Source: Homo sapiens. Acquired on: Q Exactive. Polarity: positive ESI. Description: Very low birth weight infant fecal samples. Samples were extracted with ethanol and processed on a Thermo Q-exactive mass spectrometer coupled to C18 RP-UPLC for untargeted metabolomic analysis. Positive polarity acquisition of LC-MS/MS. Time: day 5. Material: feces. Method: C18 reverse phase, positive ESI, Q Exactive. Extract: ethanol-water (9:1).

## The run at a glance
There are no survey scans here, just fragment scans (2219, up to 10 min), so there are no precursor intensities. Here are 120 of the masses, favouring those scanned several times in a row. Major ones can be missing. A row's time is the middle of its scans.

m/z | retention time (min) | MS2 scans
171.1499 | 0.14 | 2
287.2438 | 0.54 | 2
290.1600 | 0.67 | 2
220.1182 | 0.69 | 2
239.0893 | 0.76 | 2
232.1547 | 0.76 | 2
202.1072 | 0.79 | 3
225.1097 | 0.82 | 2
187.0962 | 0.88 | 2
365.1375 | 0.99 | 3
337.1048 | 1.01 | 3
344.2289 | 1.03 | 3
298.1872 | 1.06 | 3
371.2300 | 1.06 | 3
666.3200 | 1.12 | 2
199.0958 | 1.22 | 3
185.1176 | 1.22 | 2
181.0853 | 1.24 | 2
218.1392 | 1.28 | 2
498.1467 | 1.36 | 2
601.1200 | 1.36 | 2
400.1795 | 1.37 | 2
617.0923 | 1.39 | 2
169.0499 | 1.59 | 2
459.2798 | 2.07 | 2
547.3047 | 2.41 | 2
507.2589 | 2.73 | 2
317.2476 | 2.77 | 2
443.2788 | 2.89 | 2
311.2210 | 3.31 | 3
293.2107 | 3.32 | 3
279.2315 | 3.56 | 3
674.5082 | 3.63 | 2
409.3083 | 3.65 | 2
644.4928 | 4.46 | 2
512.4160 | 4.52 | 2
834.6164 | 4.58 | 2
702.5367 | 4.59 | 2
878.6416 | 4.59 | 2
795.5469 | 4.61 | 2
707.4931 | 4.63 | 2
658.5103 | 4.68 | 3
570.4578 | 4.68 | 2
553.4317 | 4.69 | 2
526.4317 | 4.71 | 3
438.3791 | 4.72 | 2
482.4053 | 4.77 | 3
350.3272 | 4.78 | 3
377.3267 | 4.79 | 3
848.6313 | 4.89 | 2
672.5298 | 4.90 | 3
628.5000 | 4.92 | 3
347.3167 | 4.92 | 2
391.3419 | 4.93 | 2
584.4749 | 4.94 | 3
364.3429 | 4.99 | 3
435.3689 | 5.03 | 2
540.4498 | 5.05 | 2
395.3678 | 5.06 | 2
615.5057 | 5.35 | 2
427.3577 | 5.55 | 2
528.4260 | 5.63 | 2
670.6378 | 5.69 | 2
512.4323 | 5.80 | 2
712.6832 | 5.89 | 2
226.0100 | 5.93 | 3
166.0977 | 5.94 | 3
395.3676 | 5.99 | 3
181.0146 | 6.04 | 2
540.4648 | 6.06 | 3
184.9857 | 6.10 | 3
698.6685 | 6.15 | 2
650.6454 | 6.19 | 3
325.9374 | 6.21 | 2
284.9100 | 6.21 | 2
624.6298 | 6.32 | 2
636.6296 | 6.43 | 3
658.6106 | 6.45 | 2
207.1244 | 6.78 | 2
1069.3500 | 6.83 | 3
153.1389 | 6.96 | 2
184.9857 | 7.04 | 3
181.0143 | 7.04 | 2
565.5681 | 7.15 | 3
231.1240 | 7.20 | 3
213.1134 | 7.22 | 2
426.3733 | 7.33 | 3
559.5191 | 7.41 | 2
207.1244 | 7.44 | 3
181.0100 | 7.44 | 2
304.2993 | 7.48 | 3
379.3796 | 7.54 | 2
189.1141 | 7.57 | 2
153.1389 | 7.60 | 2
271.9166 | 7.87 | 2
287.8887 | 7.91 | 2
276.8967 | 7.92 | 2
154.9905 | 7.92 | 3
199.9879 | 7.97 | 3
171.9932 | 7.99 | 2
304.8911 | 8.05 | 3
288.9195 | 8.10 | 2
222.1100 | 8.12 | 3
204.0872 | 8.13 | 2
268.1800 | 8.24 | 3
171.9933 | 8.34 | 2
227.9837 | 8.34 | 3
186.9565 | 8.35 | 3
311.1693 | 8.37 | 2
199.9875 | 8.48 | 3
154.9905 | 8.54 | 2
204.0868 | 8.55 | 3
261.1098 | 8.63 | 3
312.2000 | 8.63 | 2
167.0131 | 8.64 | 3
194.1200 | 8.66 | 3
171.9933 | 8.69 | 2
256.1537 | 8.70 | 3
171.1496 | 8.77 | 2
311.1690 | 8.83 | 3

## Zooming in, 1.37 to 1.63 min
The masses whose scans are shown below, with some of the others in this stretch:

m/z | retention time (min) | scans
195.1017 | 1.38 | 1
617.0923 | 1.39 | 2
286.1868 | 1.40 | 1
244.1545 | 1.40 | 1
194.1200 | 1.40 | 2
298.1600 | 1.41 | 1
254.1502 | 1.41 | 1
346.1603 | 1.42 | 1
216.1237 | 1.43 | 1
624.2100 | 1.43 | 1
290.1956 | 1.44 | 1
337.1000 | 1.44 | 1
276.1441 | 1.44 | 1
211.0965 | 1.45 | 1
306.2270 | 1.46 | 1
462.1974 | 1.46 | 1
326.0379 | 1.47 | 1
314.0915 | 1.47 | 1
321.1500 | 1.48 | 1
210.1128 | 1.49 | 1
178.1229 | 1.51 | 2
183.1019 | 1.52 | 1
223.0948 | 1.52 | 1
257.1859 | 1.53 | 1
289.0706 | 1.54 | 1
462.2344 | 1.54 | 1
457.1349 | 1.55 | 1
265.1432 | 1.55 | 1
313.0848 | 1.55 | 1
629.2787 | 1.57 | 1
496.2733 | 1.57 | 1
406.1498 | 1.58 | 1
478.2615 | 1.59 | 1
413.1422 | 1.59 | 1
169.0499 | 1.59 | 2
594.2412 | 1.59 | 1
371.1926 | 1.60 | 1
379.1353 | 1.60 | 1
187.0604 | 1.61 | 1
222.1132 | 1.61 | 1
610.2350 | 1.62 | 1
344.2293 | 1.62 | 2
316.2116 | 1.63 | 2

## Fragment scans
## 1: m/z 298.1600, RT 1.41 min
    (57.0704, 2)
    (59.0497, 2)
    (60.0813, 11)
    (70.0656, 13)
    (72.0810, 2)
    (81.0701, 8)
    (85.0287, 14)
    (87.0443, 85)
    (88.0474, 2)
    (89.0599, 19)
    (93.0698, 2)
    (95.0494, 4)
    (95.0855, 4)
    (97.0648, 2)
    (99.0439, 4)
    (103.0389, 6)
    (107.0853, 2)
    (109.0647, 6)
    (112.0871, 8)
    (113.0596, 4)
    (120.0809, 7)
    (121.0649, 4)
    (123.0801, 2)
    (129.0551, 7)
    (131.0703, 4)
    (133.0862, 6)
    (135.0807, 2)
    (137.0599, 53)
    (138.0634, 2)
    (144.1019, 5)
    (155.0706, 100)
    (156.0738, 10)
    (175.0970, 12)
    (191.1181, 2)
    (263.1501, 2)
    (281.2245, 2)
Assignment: By mass alone: 120.0809 C8H10N+, 103.0389 C4H7O3+, 89.0599 C4H9O2+, 87.0443 C4H7O2+, 85.0287 C4H5O2+, 81.0701 C6H9+, 70.0656 C4H8N+, 60.0813 C3H10N+. Often a marker: 89.0599 (polyethylene glycol unit); isomers are possible.

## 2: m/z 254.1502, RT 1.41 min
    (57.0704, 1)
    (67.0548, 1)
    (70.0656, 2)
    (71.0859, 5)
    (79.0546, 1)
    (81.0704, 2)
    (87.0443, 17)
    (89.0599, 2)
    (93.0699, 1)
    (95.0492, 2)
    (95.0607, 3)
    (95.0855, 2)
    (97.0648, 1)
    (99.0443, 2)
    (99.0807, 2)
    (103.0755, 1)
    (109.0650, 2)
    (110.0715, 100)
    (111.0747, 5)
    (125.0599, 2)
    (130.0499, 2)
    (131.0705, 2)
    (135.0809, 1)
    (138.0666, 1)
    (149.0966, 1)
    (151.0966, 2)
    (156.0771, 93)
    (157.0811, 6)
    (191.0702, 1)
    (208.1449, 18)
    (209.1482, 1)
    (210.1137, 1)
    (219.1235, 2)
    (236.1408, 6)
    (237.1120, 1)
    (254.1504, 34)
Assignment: [M+H]+ of C12H19N3O3; probably 2-(hexanoylamino)-3-(1H-imidazol-5-yl)propanoic acid, CCCCCC(=O)NC(Cc1cnc[nH]1)C(=O)O or a near isomer. Estimated probability 0.89. Class: Carboxylic acids and derivatives.
Fragment ions: 71.0859: C5H11+ (loss of C7H9N3O3) | 87.0443: C4H7O2+ (loss of C8H13N3O) | 110.0715: C5H8N3+ (loss of C7H12O3) | 156.0771: C6H10N3O2+ (loss of C6H10O) | 208.1449: C11H18N3O+ (loss of CH2O2) | 236.1408: C12H18N3O2+ (loss of H2O) | 254.1504: C12H20N3O3+ (precursor)
Ranked candidates for C12H19N3O3 [M+H]+: 2-(hexanoylamino)-3-(1H-imidazol-5-yl)propanoic acid, CCCCCC(=O)NC(Cc1cnc[nH]1)C(=O)O (0.37) | His-C6:0, CCCCCC(=O)NC(Cc1ncc[nH]1)C(=O)O (0.04) | not listed (0.59)

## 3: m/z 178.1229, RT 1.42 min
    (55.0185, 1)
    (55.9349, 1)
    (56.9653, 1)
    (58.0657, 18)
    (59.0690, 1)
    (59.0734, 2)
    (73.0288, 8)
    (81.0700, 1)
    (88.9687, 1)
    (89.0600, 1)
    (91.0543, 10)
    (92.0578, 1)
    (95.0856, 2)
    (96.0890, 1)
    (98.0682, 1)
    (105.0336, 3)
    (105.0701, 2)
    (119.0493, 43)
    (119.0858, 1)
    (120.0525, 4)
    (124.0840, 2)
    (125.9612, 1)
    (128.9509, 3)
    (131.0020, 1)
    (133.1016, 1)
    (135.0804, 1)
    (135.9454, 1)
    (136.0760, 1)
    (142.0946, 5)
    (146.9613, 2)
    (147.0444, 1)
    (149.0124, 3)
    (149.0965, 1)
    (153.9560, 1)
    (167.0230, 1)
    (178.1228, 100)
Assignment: [M]+ of C11H16NO; a weak lead is trimethyl(phenacyl)azanium, C[N+](C)(C)CC(=O)c1ccccc1 or something close to it. Estimated probability 0.51.
Fragment ions: 58.0657: C3H8N+ (loss of C8H8O) | 91.0543: C7H7+ (loss of C4H9NO) | 95.0856: C7H11+ (loss of C4H5NO) | 105.0336: C7H5O+ (loss of C4H11N) | 105.0701: C8H9+ (loss of C3H7NO) | 119.0493: C8H7O+ (loss of C3H9N) | 178.1228: C11H16NO+ (precursor)
Ranked candidates for C11H16NO [M]+: trimethyl(phenacyl)azanium, C[N+](C)(C)CC(=O)c1ccccc1 (0.26) | not listed (0.74)

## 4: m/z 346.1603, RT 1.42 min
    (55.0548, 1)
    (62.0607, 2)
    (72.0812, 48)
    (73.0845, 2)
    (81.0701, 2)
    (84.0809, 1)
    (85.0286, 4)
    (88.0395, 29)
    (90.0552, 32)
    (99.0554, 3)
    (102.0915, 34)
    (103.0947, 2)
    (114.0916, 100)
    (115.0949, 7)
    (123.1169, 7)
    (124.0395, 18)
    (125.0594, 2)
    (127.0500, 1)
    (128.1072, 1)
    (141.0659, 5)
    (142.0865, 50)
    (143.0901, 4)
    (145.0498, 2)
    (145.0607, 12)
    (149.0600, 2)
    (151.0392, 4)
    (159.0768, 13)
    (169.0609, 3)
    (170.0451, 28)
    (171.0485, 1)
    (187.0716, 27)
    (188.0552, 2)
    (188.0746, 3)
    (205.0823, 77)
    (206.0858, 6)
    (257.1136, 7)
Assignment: Likely formula C14H23N3O7 ([M+H]+, ion C14H24N3O7+). Estimated probability 0.97. Class: Polypeptides.
Fragment ions: 72.0812: C4H10N+ | 85.0286: C4H5O2+ | 88.0395: C3H6NO2+ | 90.0552: C3H8NO2+ | 102.0915: C5H12NO+ | 114.0916: C6H12NO+ | 123.1169: C9H15+ | 124.0395: C6H6NO2+ | 141.0659: C6H9N2O2+ | 142.0865: C7H12NO2+ | 145.0607: C5H9N2O3+ | 159.0768: C6H11N2O3+ (loss of C8H13NO4) | 170.0451: C7H8NO4+ (loss of C7H16N2O3) | 187.0716: C7H11N2O4+ (loss of C7H13NO3) | 205.0823: C7H13N2O5+ (loss of C7H11NO2) | 257.1136: C11H17N2O5+ (loss of C3H7NO2)
Ranked candidates for C14H23N3O7 [M+H]+: CC(=O)NC(C(=O)NC(CC(=O)O)C(=O)NC(C)C(=O)O)C(C)C (in silico) (0.22) | CC(=O)NC(C(=O)NC(C)C(=O)NC(CC(=O)O)C(=O)O)C(C)C (0.03) | not listed (0.75)

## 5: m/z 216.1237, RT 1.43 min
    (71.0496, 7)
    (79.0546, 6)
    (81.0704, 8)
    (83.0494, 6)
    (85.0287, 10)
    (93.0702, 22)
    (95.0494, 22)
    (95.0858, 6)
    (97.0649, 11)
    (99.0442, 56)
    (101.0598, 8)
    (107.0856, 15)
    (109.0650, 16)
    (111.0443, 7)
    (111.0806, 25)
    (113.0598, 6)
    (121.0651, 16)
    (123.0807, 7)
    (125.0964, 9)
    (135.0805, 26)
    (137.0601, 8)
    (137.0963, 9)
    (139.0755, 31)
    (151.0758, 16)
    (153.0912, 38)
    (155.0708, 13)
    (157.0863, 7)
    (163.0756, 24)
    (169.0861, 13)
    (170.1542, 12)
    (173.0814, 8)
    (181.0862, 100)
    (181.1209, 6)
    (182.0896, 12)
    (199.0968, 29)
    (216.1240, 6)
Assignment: Composition C10H18NO4+; not identified further. Estimated probability 1.00.
Fragment ions: 71.0496: C4H7O+ (loss of C6H11NO3) | 79.0546: C6H7+ (loss of C4H11NO4) | 81.0704: C6H9+ (loss of C4H9NO4) | 83.0494: C5H7O+ (loss of C5H11NO3) | 85.0287: C4H5O2+ (loss of C6H13NO2) | 93.0702: C7H9+ (loss of C3H9NO4) | 95.0494: C6H7O+ (loss of C4H11NO3) | 95.0858: C7H11+ (loss of C3H7NO4) | 97.0649: C6H9O+ (loss of C4H9NO3) | 99.0442: C5H7O2+ (loss of C5H11NO2) | 101.0598: C5H9O2+ (loss of C5H9NO2) | 107.0856: C8H11+ (loss of C2H7NO4) | 109.0650: C7H9O+ (loss of C3H9NO3) | 111.0443: C6H7O2+ (loss of C4H11NO2) | 111.0806: C7H11O+ (loss of C3H7NO3) | 113.0598: C6H9O2+ (loss of C4H9NO2) | 121.0651: C8H9O+ | 123.0807: C8H11O+ (loss of C2H7NO3) | 125.0964: C8H13O+ (loss of C2H5NO3) | 135.0805: C9H11O+ | 137.0601: C8H9O2+ | 137.0963: C9H13O+ (loss of CH5NO3) | 139.0755: C8H11O2+ (loss of C2H7NO2) | 151.0758: C9H11O2+ | 153.0912: C9H13O2+ (loss of CH5NO2) | 155.0708: C8H11O3+ (loss of C2H7NO) | 157.0863: C8H13O3+ (loss of C2H5NO) | 163.0756: C10H11O2+ (loss of 2 H2O + NH3) | 169.0861: C9H13O3+ (loss of CH5NO) | 173.0814: C8H13O4+ (loss of C2H5N) | 181.0862: C10H13O3+ (loss of H2O + NH3) | 199.0968: C10H15O4+ (loss of NH3) | 216.1240: C10H18NO4+ (precursor)

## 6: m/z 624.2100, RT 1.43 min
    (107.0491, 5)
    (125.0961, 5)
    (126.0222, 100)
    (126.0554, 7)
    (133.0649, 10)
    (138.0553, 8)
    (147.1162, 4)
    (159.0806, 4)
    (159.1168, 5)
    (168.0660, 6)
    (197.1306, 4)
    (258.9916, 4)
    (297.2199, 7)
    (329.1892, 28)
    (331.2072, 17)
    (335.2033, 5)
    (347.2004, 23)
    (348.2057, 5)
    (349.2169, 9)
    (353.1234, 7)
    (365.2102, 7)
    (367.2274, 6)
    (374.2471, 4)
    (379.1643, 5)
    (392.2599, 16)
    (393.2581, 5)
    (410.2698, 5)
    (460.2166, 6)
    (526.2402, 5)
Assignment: By mass alone: 168.0660 C8H10NO3+, 159.1168 C12H15+, 126.0554 C6H8NO2+.

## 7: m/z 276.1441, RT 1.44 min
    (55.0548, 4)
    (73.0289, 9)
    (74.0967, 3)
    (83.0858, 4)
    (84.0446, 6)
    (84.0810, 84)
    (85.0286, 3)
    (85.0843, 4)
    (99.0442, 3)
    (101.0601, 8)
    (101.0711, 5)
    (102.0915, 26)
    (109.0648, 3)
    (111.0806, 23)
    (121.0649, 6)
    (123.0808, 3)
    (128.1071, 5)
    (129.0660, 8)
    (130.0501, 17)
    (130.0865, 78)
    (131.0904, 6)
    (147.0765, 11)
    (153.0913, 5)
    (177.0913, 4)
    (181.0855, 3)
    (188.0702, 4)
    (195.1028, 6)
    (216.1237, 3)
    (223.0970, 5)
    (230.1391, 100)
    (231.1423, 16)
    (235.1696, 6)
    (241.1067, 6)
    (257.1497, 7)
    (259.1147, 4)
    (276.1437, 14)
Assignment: Likely formula C12H21NO6 ([M+H]+, ion C12H22NO6+). Estimated probability 0.84. Class: Carboxylic acids and derivatives.
Fragment ions: 73.0289: C3H5O2+ | 83.0858: C6H11+ (loss of C6H11NO6) | 84.0446: C4H6NO+ (loss of C8H16O5) | 84.0810: C5H10N+ (loss of C7H12O6) | 101.0601: C5H9O2+ (loss of C7H13NO4) | 102.0915: C5H12NO+ (loss of C7H10O5) | 111.0806: C7H11O+ (loss of C5H11NO5) | 121.0649: C8H9O+ | 128.1071: C7H14NO+ (loss of C5H8O5) | 130.0501: C5H8NO3+ (loss of C7H14O3) | 130.0865: C6H12NO2+ (loss of C6H10O4) | 153.0913: C9H13O2+ (loss of C3H9NO4) | 188.0702: C11H10NO2+ | 195.1028: C11H15O3+ | 223.0970: C12H15O4+ (loss of 2 H2O + NH3) | 230.1391: C11H20NO4+ (loss of CH2O2) | 241.1067: C12H17O5+ (loss of H2O + NH3) | 276.1437: C12H22NO6+ (precursor)

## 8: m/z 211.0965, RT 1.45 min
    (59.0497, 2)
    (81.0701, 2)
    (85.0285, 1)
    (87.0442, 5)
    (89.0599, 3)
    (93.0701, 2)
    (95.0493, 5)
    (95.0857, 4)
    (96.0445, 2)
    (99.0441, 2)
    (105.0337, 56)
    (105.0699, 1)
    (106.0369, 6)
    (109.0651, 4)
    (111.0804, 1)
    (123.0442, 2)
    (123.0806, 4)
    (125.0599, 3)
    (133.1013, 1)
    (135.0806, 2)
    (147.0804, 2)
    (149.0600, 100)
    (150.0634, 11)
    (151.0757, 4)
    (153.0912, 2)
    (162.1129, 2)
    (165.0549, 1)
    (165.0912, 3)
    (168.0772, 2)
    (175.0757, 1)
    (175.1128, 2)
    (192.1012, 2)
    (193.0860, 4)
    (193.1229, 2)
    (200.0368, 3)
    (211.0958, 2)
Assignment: [M+H]+ of C11H14O4; a weak lead is 2-(2-Hydroxyethoxy)ethyl benzoate, O=C(OCCOCCO)c1ccccc1 or something close to it. Estimated probability 0.52. Class: Benzene and substituted derivatives.
Fragment ions: 87.0442: C4H7O2+ (loss of C7H8O2) | 95.0493: C6H7O+ (loss of C5H8O3) | 105.0337: C7H5O+ (loss of C4H10O3) | 149.0600: C9H9O2+ (loss of C2H6O2) | 151.0757: C9H11O2+ (loss of C2H4O2) | 211.0958: C11H15O4+ (precursor)
Ranked candidates for C11H14O4 [M+H]+: 2-(2-Hydroxyethoxy)ethyl benzoate, O=C(OCCOCCO)c1ccccc1 (0.43) | not listed (0.57)

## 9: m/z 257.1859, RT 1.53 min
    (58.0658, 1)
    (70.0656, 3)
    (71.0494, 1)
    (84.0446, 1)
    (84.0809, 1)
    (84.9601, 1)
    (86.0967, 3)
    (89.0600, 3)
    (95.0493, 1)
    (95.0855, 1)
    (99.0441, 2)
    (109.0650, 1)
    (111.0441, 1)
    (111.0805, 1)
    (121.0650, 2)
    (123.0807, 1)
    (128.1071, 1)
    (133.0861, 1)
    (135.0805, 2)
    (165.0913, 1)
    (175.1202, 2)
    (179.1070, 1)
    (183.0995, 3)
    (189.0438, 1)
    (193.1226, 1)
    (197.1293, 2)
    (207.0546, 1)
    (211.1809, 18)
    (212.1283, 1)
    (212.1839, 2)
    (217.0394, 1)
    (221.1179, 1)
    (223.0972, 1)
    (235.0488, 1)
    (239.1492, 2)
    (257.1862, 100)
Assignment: Likely formula C13H24N2O3 ([M+H]+, ion C13H25N2O3+). Estimated probability 0.77.
Fragment ions: 58.0658: C3H8N+ (loss of C10H17NO3) | 70.0656: C4H8N+ (loss of C9H17NO3) | 71.0494: C4H7O+ (loss of C9H18N2O2) | 84.0446: C4H6NO+ (loss of C9H19NO2) | 84.0809: C5H10N+ (loss of C8H15NO3) | 86.0967: C5H12N+ (loss of C8H13NO3) | 99.0441: C5H7O2+ (loss of C8H18N2O) | 109.0650: C7H9O+ (loss of C6H16N2O2) | 111.0805: C7H11O+ (loss of C6H14N2O2) | 121.0650: C8H9O+ | 123.0807: C8H11O+ (loss of C5H14N2O2) | 128.1071: C7H14NO+ (loss of C6H11NO2) | 135.0805: C9H11O+ | 165.0913: C10H13O2+ | 193.1226: C12H17O2+ | 197.1293: C10H17N2O2+ (loss of C3H8O) | 211.1809: C12H23N2O+ (loss of CH2O2) | 212.1283: C11H18NO3+ (loss of C2H7N) | 257.1862: C13H25N2O3+ (precursor)

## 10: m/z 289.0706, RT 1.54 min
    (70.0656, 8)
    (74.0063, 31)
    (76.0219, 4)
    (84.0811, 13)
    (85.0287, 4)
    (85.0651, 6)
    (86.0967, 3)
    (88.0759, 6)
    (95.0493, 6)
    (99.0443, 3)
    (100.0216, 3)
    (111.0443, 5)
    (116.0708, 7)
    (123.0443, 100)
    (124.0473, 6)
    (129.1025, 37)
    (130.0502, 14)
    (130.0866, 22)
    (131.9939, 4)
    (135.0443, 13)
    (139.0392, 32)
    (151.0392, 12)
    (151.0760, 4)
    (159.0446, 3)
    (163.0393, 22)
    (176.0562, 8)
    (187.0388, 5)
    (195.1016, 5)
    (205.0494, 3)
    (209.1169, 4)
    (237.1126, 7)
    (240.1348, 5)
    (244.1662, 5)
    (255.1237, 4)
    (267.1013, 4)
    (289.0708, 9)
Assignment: By mass alone: 130.0502 C5H8NO3+, 116.0708 C5H10NO2+, 88.0759 C4H10NO+, 85.0651 C5H9O+, 84.0811 C5H10N+, 70.0656 C4H8N+.

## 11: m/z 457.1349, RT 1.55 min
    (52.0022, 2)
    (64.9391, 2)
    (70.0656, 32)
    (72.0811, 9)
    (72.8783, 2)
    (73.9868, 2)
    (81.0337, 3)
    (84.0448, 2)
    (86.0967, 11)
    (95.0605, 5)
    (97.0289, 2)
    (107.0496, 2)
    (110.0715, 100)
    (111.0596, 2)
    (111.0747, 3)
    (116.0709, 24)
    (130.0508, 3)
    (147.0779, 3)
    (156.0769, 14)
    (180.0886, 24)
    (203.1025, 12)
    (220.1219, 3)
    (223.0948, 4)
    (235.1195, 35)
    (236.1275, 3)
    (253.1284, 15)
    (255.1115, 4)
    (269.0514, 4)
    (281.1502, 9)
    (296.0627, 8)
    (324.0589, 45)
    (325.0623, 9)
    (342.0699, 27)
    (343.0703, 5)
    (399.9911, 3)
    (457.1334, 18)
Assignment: By mass alone: 116.0709 C5H10NO2+, 86.0967 C5H12N+, 72.0811 C4H10N+, 70.0656 C4H8N+. Often a marker: 70.0656 (proline immonium); isomers are possible.

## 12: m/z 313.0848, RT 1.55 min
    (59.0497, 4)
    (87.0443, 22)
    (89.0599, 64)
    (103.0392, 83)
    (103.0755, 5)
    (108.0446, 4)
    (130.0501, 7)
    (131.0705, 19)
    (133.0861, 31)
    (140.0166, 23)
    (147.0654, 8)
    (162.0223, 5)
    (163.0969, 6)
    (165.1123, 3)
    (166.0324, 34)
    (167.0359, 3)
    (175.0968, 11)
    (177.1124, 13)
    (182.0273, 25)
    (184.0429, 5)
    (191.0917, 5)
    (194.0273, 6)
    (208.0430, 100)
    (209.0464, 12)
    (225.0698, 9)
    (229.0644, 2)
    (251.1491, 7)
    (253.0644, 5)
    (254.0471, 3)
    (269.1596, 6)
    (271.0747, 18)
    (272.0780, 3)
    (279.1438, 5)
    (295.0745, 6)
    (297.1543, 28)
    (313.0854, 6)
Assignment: Tentatively Acetaminophen mercapturate, CC(=O)Nc1ccc(O)c(SCC(NC(C)=O)C(=O)O)c1 (C13H16N2O5S, [M+H]+). Estimated probability 0.66. Class: Carboxylic acids and derivatives.
Fragment ions: 87.0443: C4H7O2+ | 89.0599: C4H9O2+ | 103.0392: C4H7O3+ | 103.0755: C5H11O2+ | 130.0501: C5H8NO3+ (loss of C8H9NO2S) | 131.0705: C6H11O3+ (loss of C7H6N2O2S) | 133.0861: C6H13O3+ (loss of C7H4N2O2S) | 140.0166: C6H6NOS+ (loss of C7H11NO4) | 147.0654: C6H11O4+ (loss of C7H6N2OS) | 162.0223: C5H8NO3S+ (loss of C8H9NO2) | 166.0324: C8H8NOS+ (loss of C5H9NO4) | 182.0273: C8H8NO2S+ (loss of C5H9NO3) | 184.0429: C8H10NO2S+ (loss of C5H7NO3) | 194.0273: C9H8NO2S+ (loss of C4H9NO3) | 208.0430: C10H10NO2S+ (loss of C3H7NO3) | 225.0698: C10H13N2O2S+ (loss of C3H4O3) | 253.0644: C11H13N2O3S+ (loss of C2H4O2) | 271.0747: C11H15N2O4S+ (loss of C2H2O) | 295.0745: C13H15N2O4S+ (loss of H2O) | 313.0854: C13H17N2O5S+ (precursor)
Ranked candidates for C13H16N2O5S [M+H]+: Acetaminophen mercapturate, CC(=O)Nc1ccc(O)c(SCC(NC(C)=O)C(=O)O)c1 (0.66) | CC(=O)Nc1ccc(O)cc1SCC(NC(C)=O)C(=O)O (0.05) | not listed (0.29)

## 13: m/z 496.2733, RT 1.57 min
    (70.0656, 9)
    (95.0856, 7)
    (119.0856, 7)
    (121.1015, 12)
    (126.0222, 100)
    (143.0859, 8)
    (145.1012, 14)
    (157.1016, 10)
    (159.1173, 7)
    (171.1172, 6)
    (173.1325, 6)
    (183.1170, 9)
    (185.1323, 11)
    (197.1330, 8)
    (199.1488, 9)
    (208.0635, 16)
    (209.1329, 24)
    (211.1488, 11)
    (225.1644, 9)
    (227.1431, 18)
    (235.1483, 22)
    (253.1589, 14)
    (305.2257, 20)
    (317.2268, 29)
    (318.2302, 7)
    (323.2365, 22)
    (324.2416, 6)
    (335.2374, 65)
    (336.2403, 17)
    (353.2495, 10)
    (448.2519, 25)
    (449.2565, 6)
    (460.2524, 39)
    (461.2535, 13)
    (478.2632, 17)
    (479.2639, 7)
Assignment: Composition C26H42NO6S+; not identified further. Estimated probability 1.00. Class: Steroids and steroid derivatives.
Fragment ions: 70.0656: C4H8N+ | 95.0856: C7H11+ | 119.0856: C9H11+ | 121.1015: C9H13+ | 126.0222: C2H8NO3S+ | 143.0859: C11H11+ | 145.1012: C11H13+ | 157.1016: C12H13+ | 159.1173: C12H15+ | 171.1172: C13H15+ | 173.1325: C13H17+ | 183.1170: C14H15+ | 185.1323: C14H17+ | 197.1330: C15H17+ | 199.1488: C15H19+ | 208.0635: C7H14NO4S+ | 209.1329: C16H17+ | 211.1488: C16H19+ | 225.1644: C17H21+ | 227.1431: C16H19O+ | 235.1483: C18H19+ | 253.1589: C18H21O+ | 305.2257: C23H29+ | 317.2268: C24H29+ | 323.2365: C23H31O+ | 335.2374: C24H31O+ | 448.2519: C25H38NO4S+ (loss of CH4O2) | 460.2524: C26H38NO4S+ (loss of 2 H2O) | 478.2632: C26H40NO5S+ (loss of H2O)

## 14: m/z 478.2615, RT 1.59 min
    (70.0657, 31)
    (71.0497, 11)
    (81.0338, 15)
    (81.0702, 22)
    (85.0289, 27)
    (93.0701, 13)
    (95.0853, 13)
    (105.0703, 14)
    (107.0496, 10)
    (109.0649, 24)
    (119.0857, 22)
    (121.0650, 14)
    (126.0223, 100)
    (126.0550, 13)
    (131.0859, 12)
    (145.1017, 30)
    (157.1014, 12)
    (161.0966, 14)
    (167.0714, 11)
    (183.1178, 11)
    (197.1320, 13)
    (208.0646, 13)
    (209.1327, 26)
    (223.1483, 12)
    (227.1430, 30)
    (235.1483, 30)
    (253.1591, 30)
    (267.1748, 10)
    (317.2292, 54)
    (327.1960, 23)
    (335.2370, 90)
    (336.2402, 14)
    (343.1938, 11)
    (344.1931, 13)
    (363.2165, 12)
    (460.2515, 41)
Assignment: Likely formula C26H43NO7S ([M+H-2H2O]+, ion C26H40NO5S+). Estimated probability 0.82. Class: Steroids and steroid derivatives.
Fragment ions: 70.0657: C4H8N+ | 71.0497: C4H7O+ | 81.0338: C5H5O+ | 81.0702: C6H9+ | 85.0289: C4H5O2+ | 93.0701: C7H9+ | 95.0853: C7H11+ | 105.0703: C8H9+ | 107.0496: C7H7O+ | 109.0649: C7H9O+ | 119.0857: C9H11+ | 121.0650: C8H9O+ | 126.0223: C2H8NO3S+ | 126.0550: C6H8NO2+ | 131.0859: C10H11+ | 145.1017: C11H13+ | 157.1014: C12H13+ | 161.0966: C11H13O+ | 167.0714: C9H11O3+ | 183.1178: C14H15+ | 197.1320: C15H17+ | 208.0646: C7H14NO4S+ | 209.1327: C16H17+ | 223.1483: C17H19+ | 227.1430: C16H19O+ | 235.1483: C18H19+ | 253.1591: C18H21O+ | 267.1748: C19H23O+ | 317.2292: C21H33S+ (loss of C5H7NO5) | 327.1960: C21H27O3+ (loss of C5H13NO2S) | 335.2370: C24H31O+ | 343.1938: C18H31O4S+ (loss of C8H9NO) | 460.2515: C26H38NO4S+ (loss of H2O)
Ranked candidates for C26H43NO7S [M+H-2H2O]+: 7-oxo-taurodeoxycholate, CC(CCC(=O)NCCS(=O)(=O)O)C1CCC2C3C(=O)CC4CC(O)CCC4(C)C3CC(O)C12C (0.34) | not listed (0.66)

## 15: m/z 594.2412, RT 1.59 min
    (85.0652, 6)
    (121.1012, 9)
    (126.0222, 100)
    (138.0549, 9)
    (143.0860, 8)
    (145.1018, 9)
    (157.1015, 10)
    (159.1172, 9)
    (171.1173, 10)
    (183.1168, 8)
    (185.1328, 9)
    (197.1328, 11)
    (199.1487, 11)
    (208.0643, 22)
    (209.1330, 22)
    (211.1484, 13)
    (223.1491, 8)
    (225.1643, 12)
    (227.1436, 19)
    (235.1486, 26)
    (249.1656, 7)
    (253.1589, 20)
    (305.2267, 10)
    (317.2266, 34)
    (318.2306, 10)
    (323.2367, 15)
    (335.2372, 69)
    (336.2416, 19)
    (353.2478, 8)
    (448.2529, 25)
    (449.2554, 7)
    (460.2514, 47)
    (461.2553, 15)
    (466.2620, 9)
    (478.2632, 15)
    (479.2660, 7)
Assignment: Composition C26H44NO10S2+; not identified further. Estimated probability 0.99. Class: Steroids and steroid derivatives.
Fragment ions: 85.0652: C5H9O+ | 121.1012: C9H13+ | 126.0222: C2H8NO3S+ | 138.0549: C7H8NO2+ | 143.0860: C11H11+ | 145.1018: C11H13+ | 157.1015: C12H13+ | 159.1172: C12H15+ | 171.1173: C13H15+ | 183.1168: C14H15+ | 185.1328: C14H17+ | 197.1328: C15H17+ | 199.1487: C15H19+ | 208.0643: C7H14NO4S+ | 209.1330: C16H17+ | 211.1484: C16H19+ | 223.1491: C17H19+ | 225.1643: C17H21+ | 227.1436: C16H19O+ | 235.1486: C18H19+ | 249.1656: C19H21+ | 253.1589: C18H21O+ | 305.2267: C23H29+ | 317.2266: C24H29+ | 323.2367: C23H31O+ | 335.2372: C24H31O+ | 353.2478: C24H33O2+ | 460.2514: C23H40O7S+• | 466.2620: C25H40NO5S+ (loss of CH4O5S) | 478.2632: C22H40NO10+ (loss of C4H4S2)
Ranked candidates: CC(CCC(=O)NCCS(=O)(=O)O)C1CCC2C3C(O)C=C4CC(OS(=O)(=O)O)CCC4(C)C3CC(O)C12C as [M+H]+ (0.07) | CC(CCC(=O)NCCS(=O)(=O)O)C1CCC2C3C(OS(=O)(=O)O)CC4CC(O)CCC4(CO)C3CC(O)C12C as [M+H-H2O]+ (in silico) (0.03) | not listed (0.90)

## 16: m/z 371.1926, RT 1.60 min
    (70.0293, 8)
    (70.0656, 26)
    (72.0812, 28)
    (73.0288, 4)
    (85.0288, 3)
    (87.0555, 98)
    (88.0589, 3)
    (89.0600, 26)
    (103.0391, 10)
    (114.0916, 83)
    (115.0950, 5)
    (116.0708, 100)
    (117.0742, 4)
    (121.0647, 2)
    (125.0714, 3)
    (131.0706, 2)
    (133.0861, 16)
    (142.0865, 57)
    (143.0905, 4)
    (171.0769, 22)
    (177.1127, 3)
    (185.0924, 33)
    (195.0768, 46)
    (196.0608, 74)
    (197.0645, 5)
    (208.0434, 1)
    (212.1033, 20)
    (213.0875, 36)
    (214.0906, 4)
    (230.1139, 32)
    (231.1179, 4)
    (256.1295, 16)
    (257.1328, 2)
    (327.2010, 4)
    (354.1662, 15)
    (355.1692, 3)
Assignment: Likely formula C16H26N4O6 ([M+H]+, ion C16H27N4O6+). Estimated probability 0.97.
Fragment ions: 70.0293: C3H4NO+ | 70.0656: C4H8N+ | 72.0812: C4H10N+ | 73.0288: C3H5O2+ | 87.0555: C3H7N2O+ | 103.0391: C4H7O3+ | 114.0916: C6H12NO+ | 116.0708: C5H10NO2+ | 133.0861: C6H13O3+ | 142.0865: C7H12NO2+ | 171.0769: C7H11N2O3+ | 185.0924: C8H13N2O3+ (loss of C8H14N2O3) | 195.0768: C9H11N2O3+ (loss of C7H16N2O3) | 196.0608: C9H10NO4+ (loss of C7H17N3O2) | 212.1033: C9H14N3O3+ (loss of C7H13NO3) | 213.0875: C9H13N2O4+ (loss of C7H14N2O2) | 230.1139: C9H16N3O4+ (loss of C7H11NO2) | 256.1295: C11H18N3O4+ (loss of C5H9NO2) | 354.1662: C16H24N3O6+ (loss of NH3)
Ranked candidates for C16H26N4O6 [M+H]+: CC(=O)NC(C(=O)NC(CC(N)=O)C(=O)N1CCCC1C(=O)O)C(C)C (in silico) (0.10) | not listed (0.90)

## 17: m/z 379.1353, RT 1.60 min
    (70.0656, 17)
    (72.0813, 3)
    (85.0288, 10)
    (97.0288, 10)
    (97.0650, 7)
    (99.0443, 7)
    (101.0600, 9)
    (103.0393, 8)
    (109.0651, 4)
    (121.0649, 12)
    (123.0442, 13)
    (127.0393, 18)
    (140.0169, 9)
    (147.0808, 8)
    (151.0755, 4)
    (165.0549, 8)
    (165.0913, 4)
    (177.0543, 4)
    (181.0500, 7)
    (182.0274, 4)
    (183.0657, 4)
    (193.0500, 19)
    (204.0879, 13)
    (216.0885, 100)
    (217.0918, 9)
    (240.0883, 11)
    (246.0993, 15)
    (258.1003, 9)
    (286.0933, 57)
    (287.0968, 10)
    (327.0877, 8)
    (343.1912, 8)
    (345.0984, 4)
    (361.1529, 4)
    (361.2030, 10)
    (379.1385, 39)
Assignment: Ranked ion formulas (unconfirmed): C14H23N2O10+, score 0.52. If C14H23N2O10+: fragments: 286.0933 C12H16NO7+, 240.0883 C11H14NO5+, 204.0879 C8H14NO5+, 193.0500 C10H9O4+, 181.0500 C9H9O4+, 177.0543 C10H9O3+, 165.0549 C9H9O3+, 147.0808 C10H11O+, 127.0393 C6H7O3+, 123.0442 C7H7O2+, 121.0649 C8H9O+, 103.0393 C4H7O3+, 101.0600 C5H9O2+, 99.0443 C5H7O2+, 97.0650 C6H9O+, 97.0288 C5H5O2+, 85.0288 C4H5O2+, 70.0656 C4H8N+.

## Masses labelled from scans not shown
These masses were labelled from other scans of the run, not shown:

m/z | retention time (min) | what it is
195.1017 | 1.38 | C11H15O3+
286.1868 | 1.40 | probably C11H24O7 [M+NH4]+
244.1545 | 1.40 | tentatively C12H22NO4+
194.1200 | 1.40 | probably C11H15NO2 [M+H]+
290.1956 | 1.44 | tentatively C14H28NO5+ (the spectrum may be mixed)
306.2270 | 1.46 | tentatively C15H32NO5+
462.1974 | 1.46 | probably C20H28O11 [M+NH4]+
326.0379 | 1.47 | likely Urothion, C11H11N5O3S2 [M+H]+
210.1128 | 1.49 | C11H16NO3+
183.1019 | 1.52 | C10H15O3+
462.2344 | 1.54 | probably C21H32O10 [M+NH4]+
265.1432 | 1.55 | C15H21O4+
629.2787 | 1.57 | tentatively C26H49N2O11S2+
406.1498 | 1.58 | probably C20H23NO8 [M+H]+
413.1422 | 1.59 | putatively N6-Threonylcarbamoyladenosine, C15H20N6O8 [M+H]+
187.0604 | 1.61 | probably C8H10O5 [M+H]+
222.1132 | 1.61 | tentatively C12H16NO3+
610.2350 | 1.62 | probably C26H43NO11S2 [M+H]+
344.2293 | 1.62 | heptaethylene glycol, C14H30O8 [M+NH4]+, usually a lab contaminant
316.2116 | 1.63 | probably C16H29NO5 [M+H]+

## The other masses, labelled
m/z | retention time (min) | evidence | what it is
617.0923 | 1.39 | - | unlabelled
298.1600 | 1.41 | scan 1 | unlabelled
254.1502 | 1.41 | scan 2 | likely 2-(hexanoylamino)-3-(1H-imidazol-5-yl)propanoic acid or an isomer, C12H19N3O3 [M+H]+
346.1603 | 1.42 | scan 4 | probably C14H23N3O7 [M+H]+
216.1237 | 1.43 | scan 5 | C10H18NO4+
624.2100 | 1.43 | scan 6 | unlabelled
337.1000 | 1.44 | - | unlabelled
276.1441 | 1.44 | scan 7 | probably C12H21NO6 [M+H]+
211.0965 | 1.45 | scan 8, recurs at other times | tentatively 2-(2-Hydroxyethoxy)ethyl benzoate or an isomer, C11H14O4 [M+H]+, usually a lab contaminant (perhaps background, or a peak's tail)
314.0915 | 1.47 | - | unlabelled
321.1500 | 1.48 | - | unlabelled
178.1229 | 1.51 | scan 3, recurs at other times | tentatively trimethyl(phenacyl)azanium or an isomer, C11H16NO [M]+ (perhaps background, or a peak's tail)
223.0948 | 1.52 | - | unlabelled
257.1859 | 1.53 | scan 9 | probably C13H24N2O3 [M+H]+
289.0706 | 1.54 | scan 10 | unlabelled
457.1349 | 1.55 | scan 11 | unlabelled
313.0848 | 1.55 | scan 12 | tentatively Acetaminophen mercapturate, C13H16N2O5S [M+H]+
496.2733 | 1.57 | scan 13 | C26H42NO6S+
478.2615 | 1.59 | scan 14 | probably C26H43NO7S [M+H-2H2O]+
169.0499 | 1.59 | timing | probably [M+H-H2O]+ of the molecule that gives 187.0604 (C8H10O5)
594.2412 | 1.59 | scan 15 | C26H44NO10S2+
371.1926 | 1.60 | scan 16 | probably C16H26N4O6 [M+H]+
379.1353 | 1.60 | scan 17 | unlabelled

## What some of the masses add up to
- At 1.61 min, 2 masses probably come from one molecule, C8H10O5: 187.0604 [M+H]+ and 169.0499 [M+H-H2O]+.